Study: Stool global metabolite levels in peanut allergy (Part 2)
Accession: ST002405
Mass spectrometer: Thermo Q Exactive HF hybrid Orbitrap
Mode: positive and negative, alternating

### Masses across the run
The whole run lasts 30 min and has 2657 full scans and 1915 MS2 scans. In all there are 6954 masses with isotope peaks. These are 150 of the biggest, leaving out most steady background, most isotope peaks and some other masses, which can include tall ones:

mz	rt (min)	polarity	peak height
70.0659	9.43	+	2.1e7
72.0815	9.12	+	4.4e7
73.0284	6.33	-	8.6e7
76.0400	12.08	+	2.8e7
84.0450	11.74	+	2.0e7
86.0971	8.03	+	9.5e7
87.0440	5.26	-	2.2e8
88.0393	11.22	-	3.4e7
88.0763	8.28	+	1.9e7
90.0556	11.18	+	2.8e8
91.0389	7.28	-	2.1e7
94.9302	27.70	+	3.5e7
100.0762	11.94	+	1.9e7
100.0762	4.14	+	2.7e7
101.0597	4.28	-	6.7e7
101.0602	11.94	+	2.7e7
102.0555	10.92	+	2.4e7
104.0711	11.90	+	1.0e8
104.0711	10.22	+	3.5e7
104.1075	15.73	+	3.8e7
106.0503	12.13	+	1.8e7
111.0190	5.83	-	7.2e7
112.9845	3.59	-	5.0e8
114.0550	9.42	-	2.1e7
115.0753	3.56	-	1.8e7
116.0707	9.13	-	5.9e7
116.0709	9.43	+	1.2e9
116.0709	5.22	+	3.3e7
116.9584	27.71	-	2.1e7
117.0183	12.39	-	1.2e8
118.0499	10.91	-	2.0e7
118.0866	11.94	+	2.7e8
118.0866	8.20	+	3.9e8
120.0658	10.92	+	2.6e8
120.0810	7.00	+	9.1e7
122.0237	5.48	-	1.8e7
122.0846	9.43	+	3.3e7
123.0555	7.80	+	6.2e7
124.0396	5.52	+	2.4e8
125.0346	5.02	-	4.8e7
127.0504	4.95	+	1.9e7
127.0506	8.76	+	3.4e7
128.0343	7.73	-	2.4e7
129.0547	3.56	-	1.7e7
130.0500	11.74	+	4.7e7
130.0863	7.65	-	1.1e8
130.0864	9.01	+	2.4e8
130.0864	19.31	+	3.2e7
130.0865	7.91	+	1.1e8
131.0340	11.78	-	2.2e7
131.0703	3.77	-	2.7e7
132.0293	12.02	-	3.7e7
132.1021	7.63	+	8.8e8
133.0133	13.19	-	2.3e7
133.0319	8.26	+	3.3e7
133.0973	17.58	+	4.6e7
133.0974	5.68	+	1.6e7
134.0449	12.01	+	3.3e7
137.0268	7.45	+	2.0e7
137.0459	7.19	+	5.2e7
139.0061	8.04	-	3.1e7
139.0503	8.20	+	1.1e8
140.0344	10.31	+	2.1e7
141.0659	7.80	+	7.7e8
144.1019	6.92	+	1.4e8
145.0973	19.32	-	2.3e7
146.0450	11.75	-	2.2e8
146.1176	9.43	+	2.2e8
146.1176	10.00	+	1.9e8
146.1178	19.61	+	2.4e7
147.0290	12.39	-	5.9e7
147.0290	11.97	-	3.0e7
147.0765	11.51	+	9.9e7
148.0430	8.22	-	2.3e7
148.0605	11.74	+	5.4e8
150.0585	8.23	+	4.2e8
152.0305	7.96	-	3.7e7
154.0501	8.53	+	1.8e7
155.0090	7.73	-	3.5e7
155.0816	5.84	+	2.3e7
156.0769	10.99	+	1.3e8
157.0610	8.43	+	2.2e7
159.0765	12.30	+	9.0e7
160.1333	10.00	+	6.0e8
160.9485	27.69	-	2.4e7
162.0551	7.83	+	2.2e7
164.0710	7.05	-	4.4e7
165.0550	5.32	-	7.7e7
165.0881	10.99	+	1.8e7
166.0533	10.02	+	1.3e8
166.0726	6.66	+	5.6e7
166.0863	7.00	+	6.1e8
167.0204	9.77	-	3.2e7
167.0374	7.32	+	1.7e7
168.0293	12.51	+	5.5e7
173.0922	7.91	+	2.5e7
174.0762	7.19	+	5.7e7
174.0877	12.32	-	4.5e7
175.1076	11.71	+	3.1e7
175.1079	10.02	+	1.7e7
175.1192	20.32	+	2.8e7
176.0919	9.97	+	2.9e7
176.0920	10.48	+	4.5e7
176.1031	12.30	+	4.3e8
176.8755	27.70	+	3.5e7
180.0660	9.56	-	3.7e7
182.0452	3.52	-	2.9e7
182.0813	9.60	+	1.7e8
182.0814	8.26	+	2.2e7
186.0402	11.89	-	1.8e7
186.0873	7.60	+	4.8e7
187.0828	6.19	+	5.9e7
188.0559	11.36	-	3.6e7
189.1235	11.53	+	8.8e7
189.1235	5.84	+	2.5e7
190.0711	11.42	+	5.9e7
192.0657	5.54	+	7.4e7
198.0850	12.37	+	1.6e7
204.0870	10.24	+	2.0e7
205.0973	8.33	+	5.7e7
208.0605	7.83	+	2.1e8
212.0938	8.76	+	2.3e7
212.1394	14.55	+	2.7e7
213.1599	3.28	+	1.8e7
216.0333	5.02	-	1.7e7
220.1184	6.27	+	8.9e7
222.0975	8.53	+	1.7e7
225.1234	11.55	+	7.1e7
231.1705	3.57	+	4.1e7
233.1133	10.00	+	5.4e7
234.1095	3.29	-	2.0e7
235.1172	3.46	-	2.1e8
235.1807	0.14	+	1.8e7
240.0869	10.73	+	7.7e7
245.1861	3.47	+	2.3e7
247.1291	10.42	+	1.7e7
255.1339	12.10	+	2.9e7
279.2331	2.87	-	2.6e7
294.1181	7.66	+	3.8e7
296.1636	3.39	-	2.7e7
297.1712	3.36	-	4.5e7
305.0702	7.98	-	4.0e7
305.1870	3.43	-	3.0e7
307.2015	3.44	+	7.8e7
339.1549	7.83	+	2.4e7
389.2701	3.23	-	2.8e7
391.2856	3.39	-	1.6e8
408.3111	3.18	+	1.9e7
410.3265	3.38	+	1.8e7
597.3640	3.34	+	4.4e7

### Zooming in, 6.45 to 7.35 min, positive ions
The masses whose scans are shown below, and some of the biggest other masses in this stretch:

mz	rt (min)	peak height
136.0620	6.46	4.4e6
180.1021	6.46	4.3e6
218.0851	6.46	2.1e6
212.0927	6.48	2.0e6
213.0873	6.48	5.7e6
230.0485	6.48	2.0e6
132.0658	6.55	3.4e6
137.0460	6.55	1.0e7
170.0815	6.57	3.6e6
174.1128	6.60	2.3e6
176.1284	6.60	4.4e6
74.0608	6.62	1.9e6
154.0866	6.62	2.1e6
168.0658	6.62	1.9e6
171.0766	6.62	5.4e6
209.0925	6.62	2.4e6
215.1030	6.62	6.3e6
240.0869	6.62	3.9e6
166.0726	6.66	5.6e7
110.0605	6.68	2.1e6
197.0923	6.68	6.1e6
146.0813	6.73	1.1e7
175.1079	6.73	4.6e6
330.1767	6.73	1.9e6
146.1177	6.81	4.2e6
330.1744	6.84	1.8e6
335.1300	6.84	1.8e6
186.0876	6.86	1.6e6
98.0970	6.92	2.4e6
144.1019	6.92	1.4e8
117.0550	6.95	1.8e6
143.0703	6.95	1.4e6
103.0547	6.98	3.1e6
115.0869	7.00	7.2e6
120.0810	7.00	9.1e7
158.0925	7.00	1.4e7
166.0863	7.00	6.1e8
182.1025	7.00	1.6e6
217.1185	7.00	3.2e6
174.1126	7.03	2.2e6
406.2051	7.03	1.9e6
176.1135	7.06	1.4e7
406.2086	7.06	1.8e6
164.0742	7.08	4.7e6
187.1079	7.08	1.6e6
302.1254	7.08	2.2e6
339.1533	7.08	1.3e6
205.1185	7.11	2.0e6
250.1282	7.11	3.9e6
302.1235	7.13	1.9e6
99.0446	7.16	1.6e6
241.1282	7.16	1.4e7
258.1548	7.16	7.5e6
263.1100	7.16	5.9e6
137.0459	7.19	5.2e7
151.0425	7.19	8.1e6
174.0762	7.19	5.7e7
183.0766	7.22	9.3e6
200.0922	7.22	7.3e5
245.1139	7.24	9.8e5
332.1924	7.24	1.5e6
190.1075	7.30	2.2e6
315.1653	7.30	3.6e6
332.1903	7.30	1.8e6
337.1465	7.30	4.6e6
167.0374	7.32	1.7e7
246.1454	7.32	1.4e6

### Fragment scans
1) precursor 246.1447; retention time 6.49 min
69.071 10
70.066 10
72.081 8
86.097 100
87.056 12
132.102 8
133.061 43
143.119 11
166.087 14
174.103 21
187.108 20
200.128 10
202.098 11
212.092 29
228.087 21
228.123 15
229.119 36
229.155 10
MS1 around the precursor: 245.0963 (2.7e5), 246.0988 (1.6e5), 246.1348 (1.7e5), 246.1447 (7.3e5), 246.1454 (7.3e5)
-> Likely formula C10H19N3O4 ([M+H]+, ion C10H20N3O4+). Estimated probability 0.94. Likely class: Carboxylic acids and derivatives.
Peaks: 69.071: C5H9+ | 70.066: C4H8N+ | 72.081: C4H10N+ | 86.097: C5H12N+ | 87.056: C3H7N2O+ | 132.102: C6H14NO2+ | 133.061: C4H9N2O3+ | 143.119: C7H15N2O+ | 166.087: C9H12NO2+ | 174.103: C10H12N3+ | 187.108: C8H15N2O3+ (loss of C2H5NO) | 229.119: C10H17N2O4+ (loss of NH3)

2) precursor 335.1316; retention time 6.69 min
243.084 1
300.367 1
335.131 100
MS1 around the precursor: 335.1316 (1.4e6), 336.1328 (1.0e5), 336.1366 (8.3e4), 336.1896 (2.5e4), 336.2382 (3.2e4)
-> Likely formula C12H24O9 ([M+Na]+, ion C12H24NaO9+). Another ion of the same compound would help confirm this. Estimated probability 0.91.
Peaks: 243.084: C9H16NaO6+ (loss of C3H8O3) | 335.131: C12H24NaO9+ precursor

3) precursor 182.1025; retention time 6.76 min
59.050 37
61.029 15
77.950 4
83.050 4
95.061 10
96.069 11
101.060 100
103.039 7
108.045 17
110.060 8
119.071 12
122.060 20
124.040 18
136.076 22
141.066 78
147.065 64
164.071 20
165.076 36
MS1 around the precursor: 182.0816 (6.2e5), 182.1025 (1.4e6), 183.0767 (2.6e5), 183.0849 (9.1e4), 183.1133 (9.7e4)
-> The ion is C6H16NO5+. Estimated probability 0.99.
Peaks: 59.050: C3H7O+ | 61.029: C2H5O2+ | 101.060: C5H9O2+ | 103.039: C4H7O3+ | 110.060: C6H8NO+ | 119.071: C5H11O3+ (loss of CH5NO2) | 147.065: C6H11O4+ (loss of H2O + NH3) | 165.076: C6H13O5+ (loss of NH3)

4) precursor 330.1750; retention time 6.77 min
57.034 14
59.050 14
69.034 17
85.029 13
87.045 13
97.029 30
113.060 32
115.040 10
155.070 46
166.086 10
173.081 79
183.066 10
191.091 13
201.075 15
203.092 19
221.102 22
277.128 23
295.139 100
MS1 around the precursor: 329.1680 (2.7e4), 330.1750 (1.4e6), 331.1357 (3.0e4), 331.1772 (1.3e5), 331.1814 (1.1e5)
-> Appears at about the same time as scan 2, and the two masses fit one molecule, C12H24O9, as [M+Na]+ there and [M+NH4]+ here. So this ion is probably C12H28NO9+.
Peaks: 57.034: C3H5O+ | 59.050: C3H7O+ | 69.034: C4H5O+ | 85.029: C4H5O2+ | 87.045: C4H7O2+ | 97.029: C5H5O2+ | 113.060: C6H9O2+ | 115.040: C5H7O3+ | 155.070: C8H11O3+ | 166.086: C9H12NO2+ | 173.081: C8H13O4+ | 183.066: C9H11O4+ | 201.075: C9H13O5+ | 203.092: C9H15O5+ | 221.102: C9H17O6+ | 277.128: C12H21O7+ (loss of 2 H2O + NH3) | 295.139: C12H23O8+ (loss of H2O + NH3)

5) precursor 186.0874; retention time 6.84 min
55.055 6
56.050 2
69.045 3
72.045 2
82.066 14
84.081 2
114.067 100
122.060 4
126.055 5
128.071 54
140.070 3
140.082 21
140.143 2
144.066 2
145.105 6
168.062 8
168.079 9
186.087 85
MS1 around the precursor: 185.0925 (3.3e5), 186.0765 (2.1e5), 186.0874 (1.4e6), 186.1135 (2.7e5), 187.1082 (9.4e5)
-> The ion is C7H12N3O3+. Estimated probability 0.98.
Peaks: 55.055: C4H7+ | 82.066: C5H8N+ | 114.067: C4H8N3O+ (loss of C3H4O2) | 126.055: C6H8NO2+ (loss of CH4N2O) | 128.071: C6H10NO2+ (loss of CH2N2O) | 140.082: C6H10N3O+ (loss of CH2O2) | 186.087: C7H12N3O3+ precursor

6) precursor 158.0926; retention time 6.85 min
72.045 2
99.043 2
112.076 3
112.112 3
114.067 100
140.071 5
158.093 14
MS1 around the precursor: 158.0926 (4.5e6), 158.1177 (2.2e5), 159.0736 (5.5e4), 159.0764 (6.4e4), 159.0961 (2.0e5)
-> Ion formula probably C6H12N3O2+. Estimated probability 0.57.
Peaks: 114.067: C4H8N3O+ (loss of C2H4O) | 158.093: C6H12N3O2+ precursor

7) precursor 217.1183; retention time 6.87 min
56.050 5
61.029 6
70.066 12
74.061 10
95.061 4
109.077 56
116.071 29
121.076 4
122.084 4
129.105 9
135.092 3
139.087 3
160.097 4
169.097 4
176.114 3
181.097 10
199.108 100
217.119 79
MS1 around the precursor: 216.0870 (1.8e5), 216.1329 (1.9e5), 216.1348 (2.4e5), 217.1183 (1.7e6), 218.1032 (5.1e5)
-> Likely formula C9H16N2O4 ([M+H]+, ion C9H17N2O4+). Estimated probability 0.92. Likely class: Carboxylic acids and derivatives.
Peaks: 56.050: C3H6N+ | 61.029: C2H5O2+ | 70.066: C4H8N+ | 74.061: C3H8NO+ | 95.061: C5H7N2+ | 109.077: C6H9N2+ | 116.071: C5H10NO2+ | 121.076: C7H9N2+ | 160.097: C7H14NO3+ (loss of C2H3NO) | 181.097: C9H13N2O2+ (loss of 2 H2O) | 199.108: C9H15N2O3+ (loss of H2O) | 217.119: C9H17N2O4+ precursor

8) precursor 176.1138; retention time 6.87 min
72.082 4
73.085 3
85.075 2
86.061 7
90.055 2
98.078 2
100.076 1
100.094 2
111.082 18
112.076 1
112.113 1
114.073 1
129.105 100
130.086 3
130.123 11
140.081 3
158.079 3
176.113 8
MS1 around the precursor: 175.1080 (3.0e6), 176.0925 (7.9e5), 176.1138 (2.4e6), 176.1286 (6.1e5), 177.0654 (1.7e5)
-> Not annotated.

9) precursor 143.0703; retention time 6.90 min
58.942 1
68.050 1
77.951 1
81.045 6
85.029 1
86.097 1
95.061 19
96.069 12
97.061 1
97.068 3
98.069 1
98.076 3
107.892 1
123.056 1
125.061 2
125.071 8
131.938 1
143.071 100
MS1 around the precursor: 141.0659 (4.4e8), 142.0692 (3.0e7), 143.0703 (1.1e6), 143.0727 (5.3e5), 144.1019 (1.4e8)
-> Ion formula probably C7H11O3+. This spectrum alone may not be enough to confirm it.

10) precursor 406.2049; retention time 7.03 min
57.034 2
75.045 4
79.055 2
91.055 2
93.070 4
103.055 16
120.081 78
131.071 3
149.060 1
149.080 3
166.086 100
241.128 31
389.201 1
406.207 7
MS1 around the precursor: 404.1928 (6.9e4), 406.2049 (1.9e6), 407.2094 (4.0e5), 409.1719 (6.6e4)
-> Tentative formulas, best first: C16H33NNaO9+ 0.09. Fragments with one fitting formula: 120.081 C8H10N+, 103.055 C8H7+.

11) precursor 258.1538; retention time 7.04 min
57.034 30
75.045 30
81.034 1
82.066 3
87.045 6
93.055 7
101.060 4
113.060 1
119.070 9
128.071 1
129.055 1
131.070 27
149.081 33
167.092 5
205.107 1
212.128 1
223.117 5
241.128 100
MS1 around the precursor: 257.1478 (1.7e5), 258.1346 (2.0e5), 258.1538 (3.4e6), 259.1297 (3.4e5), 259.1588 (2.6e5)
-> Likely formula C9H20O7 ([M+NH4]+, ion C9H24NO7+). Estimated probability 0.99. Likely class: Glycerolipids.
Peaks: 57.034: C3H5O+ | 75.045: C3H7O2+ | 87.045: C4H7O2+ | 93.055: C3H9O3+ | 101.060: C5H9O2+ | 119.070: C5H11O3+ | 131.070: C6H11O3+ | 149.081: C6H13O4+ | 167.092: C6H15O5+ (loss of C3H9NO2) | 223.117: C9H19O6+ (loss of H2O + NH3) | 241.128: C9H21O7+ (loss of NH3)

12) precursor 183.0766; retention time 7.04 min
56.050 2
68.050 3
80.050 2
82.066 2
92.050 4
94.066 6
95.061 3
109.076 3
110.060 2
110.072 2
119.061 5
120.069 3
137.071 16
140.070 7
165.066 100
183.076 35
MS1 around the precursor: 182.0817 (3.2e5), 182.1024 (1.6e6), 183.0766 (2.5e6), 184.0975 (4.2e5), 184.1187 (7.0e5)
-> Likely formula C8H10N2O3 ([M+H]+, ion C8H11N2O3+). Estimated probability 0.90.
Peaks: 92.050: C6H6N+ (loss of C2H5NO3) | 94.066: C6H8N+ (loss of C2H3NO3) | 119.061: C7H7N2+ (loss of CH2O2 + H2O) | 137.071: C7H9N2O+ (loss of CH2O2) | 140.070: C7H10NO2+ (loss of HNCO) | 165.066: C8H9N2O2+ (loss of H2O) | 183.076: C8H11N2O3+ precursor

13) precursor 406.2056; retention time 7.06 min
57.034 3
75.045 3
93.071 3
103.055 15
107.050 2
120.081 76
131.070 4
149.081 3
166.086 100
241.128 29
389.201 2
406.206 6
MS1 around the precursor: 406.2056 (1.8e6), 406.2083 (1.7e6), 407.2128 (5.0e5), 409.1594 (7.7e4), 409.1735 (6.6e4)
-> Tentative formulas, best first: C18H32NO9+ 0.36. Fragments with one fitting formula: 120.081 C8H10N+, 103.055 C8H7+.

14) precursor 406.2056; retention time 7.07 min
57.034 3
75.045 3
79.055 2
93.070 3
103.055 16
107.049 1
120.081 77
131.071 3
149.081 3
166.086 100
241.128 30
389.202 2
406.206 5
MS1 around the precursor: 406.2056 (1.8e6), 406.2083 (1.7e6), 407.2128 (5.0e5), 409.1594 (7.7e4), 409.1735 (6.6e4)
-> Tentative formulas, best first: C18H32NO9+ 0.36. Fragments with one fitting formula: 120.081 C8H10N+, 103.055 C8H7+.

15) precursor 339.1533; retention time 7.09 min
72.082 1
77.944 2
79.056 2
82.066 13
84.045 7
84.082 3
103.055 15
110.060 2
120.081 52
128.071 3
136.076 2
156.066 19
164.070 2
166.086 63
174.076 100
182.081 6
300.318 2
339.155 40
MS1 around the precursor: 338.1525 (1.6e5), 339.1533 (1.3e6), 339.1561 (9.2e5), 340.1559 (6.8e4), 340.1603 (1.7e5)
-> Fragments with one fitting formula: 120.081 C8H10N+, 103.055 C8H7+, 84.045 C4H6NO+, 82.066 C5H8N+.

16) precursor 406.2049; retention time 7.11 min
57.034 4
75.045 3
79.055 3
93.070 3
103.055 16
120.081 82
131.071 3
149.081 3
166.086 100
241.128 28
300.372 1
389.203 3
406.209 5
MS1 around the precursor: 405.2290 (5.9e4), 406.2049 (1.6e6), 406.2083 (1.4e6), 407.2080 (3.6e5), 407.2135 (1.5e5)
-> Fragments with one fitting formula: 120.081 C8H10N+, 103.055 C8H7+.

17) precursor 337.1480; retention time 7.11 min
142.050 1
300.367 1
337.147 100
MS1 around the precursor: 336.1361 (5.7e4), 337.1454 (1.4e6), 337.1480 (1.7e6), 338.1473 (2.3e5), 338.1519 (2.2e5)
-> The ion is C12H26NaO9+. Another ion of the same compound would help confirm this.

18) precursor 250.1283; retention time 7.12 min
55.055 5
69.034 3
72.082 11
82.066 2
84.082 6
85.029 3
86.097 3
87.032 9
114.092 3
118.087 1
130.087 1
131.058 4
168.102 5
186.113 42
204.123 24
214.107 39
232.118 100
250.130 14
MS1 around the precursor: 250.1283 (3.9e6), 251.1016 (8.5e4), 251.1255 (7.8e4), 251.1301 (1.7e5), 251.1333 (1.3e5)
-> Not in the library, but it fragments like a known compound (CC(C)CC(NC(C=O)C(O)C(O)C(O)CO)C(=O)O) offset by -44.0262 = -C2H4O. Ion C10H20NO6+, neutral C10H19NO6. The scaffold is a hypothesis.
Peaks: 84.082: C5H10N+ | 85.029: C4H5O2+ | 86.097: C5H12N+ | 114.092: C6H12NO+ | 130.087: C6H12NO2+ | 168.102: C9H14NO2+ | 186.113: C9H16NO3+ (loss of CH2O2 + H2O) | 204.123: C9H18NO4+ (loss of CH2O2) | 214.107: C10H16NO4+ (loss of 2 H2O) | 232.118: C10H18NO5+ (loss of H2O) | 250.130: C10H20NO6+ precursor

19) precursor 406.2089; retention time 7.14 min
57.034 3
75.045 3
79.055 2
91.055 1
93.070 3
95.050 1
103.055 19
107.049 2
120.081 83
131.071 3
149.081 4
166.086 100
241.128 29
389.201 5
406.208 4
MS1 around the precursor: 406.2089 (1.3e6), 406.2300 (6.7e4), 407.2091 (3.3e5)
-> Tentative formulas, best first: C18H32NO9+ 0.43. Fragments with one fitting formula: 120.081 C8H10N+, 103.055 C8H7+.

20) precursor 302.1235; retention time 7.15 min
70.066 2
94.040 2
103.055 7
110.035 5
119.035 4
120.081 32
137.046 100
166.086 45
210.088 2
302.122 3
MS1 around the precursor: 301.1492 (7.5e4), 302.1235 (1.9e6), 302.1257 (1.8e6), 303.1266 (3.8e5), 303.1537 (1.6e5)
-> Fragments with one fitting formula: 120.081 C8H10N+, 103.055 C8H7+.

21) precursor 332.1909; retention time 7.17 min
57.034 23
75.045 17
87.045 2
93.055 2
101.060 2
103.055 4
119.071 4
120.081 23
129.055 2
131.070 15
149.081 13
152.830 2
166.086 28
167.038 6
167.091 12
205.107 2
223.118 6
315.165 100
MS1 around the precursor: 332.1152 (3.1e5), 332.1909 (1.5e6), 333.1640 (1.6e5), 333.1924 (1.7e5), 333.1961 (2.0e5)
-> Elutes with scan 17, and the two masses fit one molecule, C12H26O9, as [M+Na]+ there and [M+NH4]+ here. The ion is then C12H30NO9+.
Peaks: 57.034: C3H5O+ | 75.045: C3H7O2+ | 131.070: C6H11O3+ | 149.081: C6H13O4+ | 166.086: C9H12NO2+ | 223.118: C9H19O6+ | 315.165: C12H27O9+ (loss of NH3)

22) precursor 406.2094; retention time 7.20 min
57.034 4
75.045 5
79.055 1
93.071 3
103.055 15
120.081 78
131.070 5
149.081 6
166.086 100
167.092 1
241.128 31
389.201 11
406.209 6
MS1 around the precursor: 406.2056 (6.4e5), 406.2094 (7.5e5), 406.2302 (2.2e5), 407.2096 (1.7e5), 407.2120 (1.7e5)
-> Tentative formulas, best first: C18H32NO9+ 0.24. Fragments with one fitting formula: 120.081 C8H10N+, 103.055 C8H7+. The spectrum may be mixed.

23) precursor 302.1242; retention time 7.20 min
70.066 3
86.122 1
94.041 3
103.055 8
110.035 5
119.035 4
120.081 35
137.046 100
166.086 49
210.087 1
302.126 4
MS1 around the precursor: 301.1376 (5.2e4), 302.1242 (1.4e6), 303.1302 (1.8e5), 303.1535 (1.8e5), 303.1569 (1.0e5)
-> Tentative formulas, best first: C14H24NO2S2+ 0.22. Fragments with one fitting formula: 120.081 C8H10N+, 103.055 C8H7+.

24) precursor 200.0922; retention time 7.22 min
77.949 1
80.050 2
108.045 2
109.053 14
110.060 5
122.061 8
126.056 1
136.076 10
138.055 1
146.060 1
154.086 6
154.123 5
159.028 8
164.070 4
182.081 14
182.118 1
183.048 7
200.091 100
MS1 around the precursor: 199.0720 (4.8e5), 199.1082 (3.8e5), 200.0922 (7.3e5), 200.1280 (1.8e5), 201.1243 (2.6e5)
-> Likely formula C9H13NO4 ([M+H]+, ion C9H14NO4+). Estimated probability 0.91.
Peaks: 80.050: C5H6N+ | 108.045: C6H6NO+ (loss of C3H8O3) | 109.053: C6H7NO+• | 110.060: C6H8NO+ (loss of C3H6O3) | 122.061: C7H8NO+ (loss of C2H6O3) | 126.056: C6H8NO2+ (loss of C3H6O2) | 136.076: C8H10NO+ (loss of CH2O2 + H2O) | 138.055: C7H8NO2+ (loss of C2H6O2) | 146.060: C9H8NO+ (loss of 3 H2O) | 154.086: C8H12NO2+ (loss of CH2O2) | 164.070: C9H10NO2+ (loss of 2 H2O) | 182.081: C9H12NO3+ (loss of H2O) | 200.091: C9H14NO4+ precursor

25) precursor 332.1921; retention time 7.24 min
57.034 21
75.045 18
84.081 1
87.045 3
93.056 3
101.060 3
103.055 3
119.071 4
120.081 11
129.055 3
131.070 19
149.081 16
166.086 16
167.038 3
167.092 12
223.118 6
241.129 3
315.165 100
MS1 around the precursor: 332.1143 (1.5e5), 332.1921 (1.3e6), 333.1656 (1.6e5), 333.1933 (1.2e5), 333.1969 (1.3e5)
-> Appears at about the same time as scan 17, and the two masses fit one molecule, C12H26O9, as [M+Na]+ there and [M+NH4]+ here. So this ion is probably C12H30NO9+.
Peaks: 57.034: C3H5O+ | 75.045: C3H7O2+ | 131.070: C6H11O3+ | 149.081: C6H13O4+ | 166.086: C9H12NO2+ | 167.092: C6H15O5+ | 223.118: C9H19O6+ | 315.165: C12H27O9+ (loss of NH3)

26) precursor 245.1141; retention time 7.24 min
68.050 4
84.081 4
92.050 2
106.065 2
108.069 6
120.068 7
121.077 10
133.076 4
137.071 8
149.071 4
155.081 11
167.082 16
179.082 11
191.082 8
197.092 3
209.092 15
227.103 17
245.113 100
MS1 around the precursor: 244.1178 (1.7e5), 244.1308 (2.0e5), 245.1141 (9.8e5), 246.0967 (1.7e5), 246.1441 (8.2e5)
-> Likely formula C10H16N2O5 ([M+H]+, ion C10H17N2O5+). Estimated probability 0.98. Likely class: Diazines.
Peaks: 68.050: C4H6N+ | 84.081: C5H10N+ | 92.050: C6H6N+ | 106.065: C7H8N+ | 108.069: C6H8N2+• | 120.068: C7H8N2+• | 121.077: C7H9N2+ | 133.076: C8H9N2+ | 137.071: C7H9N2O+ | 149.071: C8H9N2O+ | 155.081: C7H11N2O2+ (loss of C3H6O3) | 167.082: C8H11N2O2+ (loss of C2H6O3) | 179.082: C9H11N2O2+ | 191.082: C10H11N2O2+ (loss of 3 H2O) | 197.092: C9H13N2O3+ (loss of CH4O2) | 209.092: C10H13N2O3+ (loss of 2 H2O) | 227.103: C10H15N2O4+ (loss of H2O) | 245.113: C10H17N2O5+ precursor

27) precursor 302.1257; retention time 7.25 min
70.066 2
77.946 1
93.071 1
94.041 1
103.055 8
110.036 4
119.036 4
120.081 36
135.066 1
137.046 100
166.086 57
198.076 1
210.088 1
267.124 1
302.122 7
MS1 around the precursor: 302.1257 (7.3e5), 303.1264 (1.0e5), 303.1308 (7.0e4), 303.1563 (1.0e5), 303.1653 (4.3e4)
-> Fragments with one fitting formula: 120.081 C8H10N+, 103.055 C8H7+.

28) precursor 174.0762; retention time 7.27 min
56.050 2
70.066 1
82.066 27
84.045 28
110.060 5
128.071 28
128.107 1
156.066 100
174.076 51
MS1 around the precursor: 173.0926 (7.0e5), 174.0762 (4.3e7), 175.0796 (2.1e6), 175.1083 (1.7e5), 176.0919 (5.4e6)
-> Likely formula C7H11NO4 ([M+H]+, ion C7H12NO4+). Estimated probability 0.71.
Peaks: 82.066: C5H8N+ (loss of C2H4O4) | 84.045: C4H6NO+ (loss of C3H6O3) | 110.060: C6H8NO+ (loss of CH2O2 + H2O) | 128.071: C6H10NO2+ (loss of CH2O2) | 156.066: C7H10NO3+ (loss of H2O) | 174.076: C7H12NO4+ precursor
Chance of each structure for C7H11NO4 [M+H]+: 17% 1-(2-hydroxyethyl)-5-oxopyrrolidine-2-carboxylic acid, O=C(O)C1CCC(=O)N1CCO | 4% 4-amino-5,6-dioxoheptanoic acid, CC(=O)C(=O)C(N)CCC(=O)O | 3% CC(=O)C(=O)NCCCC(=O)O (in silico) | 76% other

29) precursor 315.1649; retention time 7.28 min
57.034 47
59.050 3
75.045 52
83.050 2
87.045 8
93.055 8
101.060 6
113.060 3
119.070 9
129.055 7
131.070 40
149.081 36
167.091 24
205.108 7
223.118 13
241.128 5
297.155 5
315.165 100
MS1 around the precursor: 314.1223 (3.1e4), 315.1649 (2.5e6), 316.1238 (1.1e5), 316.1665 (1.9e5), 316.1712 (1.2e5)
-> Elutes with scan 25, and the two masses fit one molecule, C12H26O9, as [M+NH4]+ there and [M+H]+ here. That would make the ion C12H27O9+.
Peaks: 57.034: C3H5O+ | 59.050: C3H7O+ | 75.045: C3H7O2+ | 83.050: C5H7O+ | 87.045: C4H7O2+ | 93.055: C3H9O3+ | 101.060: C5H9O2+ | 113.060: C6H9O2+ | 119.070: C5H11O3+ | 129.055: C6H9O3+ | 131.070: C6H11O3+ | 149.081: C6H13O4+ | 167.091: C6H15O5+ | 205.108: C9H17O5+ | 223.118: C9H19O6+ (loss of C3H8O3) | 241.128: C9H21O7+ (loss of C3H6O2) | 297.155: C12H25O8+ (loss of H2O) | 315.165: C12H27O9+ precursor

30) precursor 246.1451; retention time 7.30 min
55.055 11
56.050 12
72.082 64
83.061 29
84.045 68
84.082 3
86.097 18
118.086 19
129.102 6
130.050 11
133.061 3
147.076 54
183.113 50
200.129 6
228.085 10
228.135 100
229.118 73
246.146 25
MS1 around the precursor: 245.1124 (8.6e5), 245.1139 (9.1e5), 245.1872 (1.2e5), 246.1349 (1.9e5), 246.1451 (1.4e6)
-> Likely formula C10H19N3O4 ([M+H]+, ion C10H20N3O4+). Estimated probability 0.97. Likely class: Carboxylic acids and derivatives.
Peaks: 55.055: C4H7+ | 56.050: C3H6N+ | 72.082: C4H10N+ | 83.061: C4H7N2+ | 84.045: C4H6NO+ | 86.097: C5H12N+ | 118.086: C5H12NO2+ | 129.102: C6H13N2O+ | 130.050: C5H8NO3+ | 147.076: C5H11N2O3+ (loss of C5H9NO) | 183.113: C9H15N2O2+ (loss of CH5NO2) | 228.135: C10H18N3O3+ (loss of H2O) | 229.118: C10H17N2O4+ (loss of NH3) | 246.146: C10H20N3O4+ precursor
Chance of each structure for C10H19N3O4 [M+H]+: 45% Glutaminyl-Valine, CC(C)C(NC(=O)C(N)CCC(N)=O)C(=O)O | 55% other

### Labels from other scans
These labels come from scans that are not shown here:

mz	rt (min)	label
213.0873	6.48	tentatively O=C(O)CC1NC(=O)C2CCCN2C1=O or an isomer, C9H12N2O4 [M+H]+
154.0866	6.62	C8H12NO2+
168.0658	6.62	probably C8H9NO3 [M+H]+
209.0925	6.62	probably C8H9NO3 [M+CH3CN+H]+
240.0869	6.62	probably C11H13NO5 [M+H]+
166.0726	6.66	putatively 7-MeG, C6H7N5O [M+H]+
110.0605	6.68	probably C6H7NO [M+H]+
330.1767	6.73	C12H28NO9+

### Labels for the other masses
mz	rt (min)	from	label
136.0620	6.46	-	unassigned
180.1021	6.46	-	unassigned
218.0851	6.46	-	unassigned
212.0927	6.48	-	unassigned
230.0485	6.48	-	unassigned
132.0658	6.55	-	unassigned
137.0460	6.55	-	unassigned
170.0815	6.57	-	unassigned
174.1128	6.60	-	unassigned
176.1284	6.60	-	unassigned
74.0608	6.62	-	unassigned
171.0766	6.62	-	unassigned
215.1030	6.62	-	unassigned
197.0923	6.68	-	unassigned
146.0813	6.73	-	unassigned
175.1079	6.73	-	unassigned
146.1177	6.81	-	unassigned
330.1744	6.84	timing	probably [M+NH4]+ of the molecule that gives 335.1300 (C12H24O9)
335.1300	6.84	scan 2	probably C12H24O9 [M+Na]+
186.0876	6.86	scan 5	C7H12N3O3+
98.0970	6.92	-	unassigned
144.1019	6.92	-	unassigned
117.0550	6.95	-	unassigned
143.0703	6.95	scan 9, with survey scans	probably an isotope peak of 141.0659, and not the ion that its scan alone suggests
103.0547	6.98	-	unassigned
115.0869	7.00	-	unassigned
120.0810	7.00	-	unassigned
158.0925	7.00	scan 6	tentatively C6H12N3O2+
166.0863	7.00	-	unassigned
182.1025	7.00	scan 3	C6H16NO5+
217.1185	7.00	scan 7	probably C9H16N2O4 [M+H]+
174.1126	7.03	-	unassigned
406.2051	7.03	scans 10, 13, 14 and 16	unassigned
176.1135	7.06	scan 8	unassigned
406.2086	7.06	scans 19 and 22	unassigned
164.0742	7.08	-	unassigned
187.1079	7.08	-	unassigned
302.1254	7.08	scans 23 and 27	unassigned
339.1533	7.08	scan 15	unassigned
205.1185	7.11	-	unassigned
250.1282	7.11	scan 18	C10H20NO6+
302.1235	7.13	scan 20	unassigned
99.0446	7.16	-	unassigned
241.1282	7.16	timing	probably [M+H]+ of the molecule that gives 258.1548 (C9H20O7)
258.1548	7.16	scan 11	probably C9H20O7 [M+NH4]+
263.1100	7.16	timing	probably [M+Na]+ of the molecule that gives 258.1548 (C9H20O7)
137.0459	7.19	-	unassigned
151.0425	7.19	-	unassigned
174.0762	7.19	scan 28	probably C7H11NO4 [M+H]+
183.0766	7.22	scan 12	probably C8H10N2O3 [M+H]+
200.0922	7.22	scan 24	probably C9H13NO4 [M+H]+
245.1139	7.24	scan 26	probably C10H16N2O5 [M+H]+
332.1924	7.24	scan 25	probably C12H26O9 [M+NH4]+
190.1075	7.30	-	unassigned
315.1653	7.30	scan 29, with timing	probably [M+H]+ of the molecule that gives 332.1924 (C12H26O9)
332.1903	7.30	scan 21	probably C12H30NO9+
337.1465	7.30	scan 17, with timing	probably [M+Na]+ of the molecule that gives 332.1924 (C12H26O9)
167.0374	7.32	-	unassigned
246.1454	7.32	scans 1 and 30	probably C10H19N3O4 [M+H]+

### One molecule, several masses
- At 6.84 min, 2 masses probably come from one molecule, C12H24O9: 335.1300 [M+Na]+ and 330.1744 [M+NH4]+.
- At 7.16 min, 3 masses probably come from one molecule, C9H20O7: 258.1548 [M+NH4]+, 241.1282 [M+H]+ and 263.1100 [M+Na]+.
- At 7.24 min, 3 masses probably come from one molecule, C12H26O9: 332.1924 [M+NH4]+, 315.1653 [M+H]+ and 337.1465 [M+Na]+.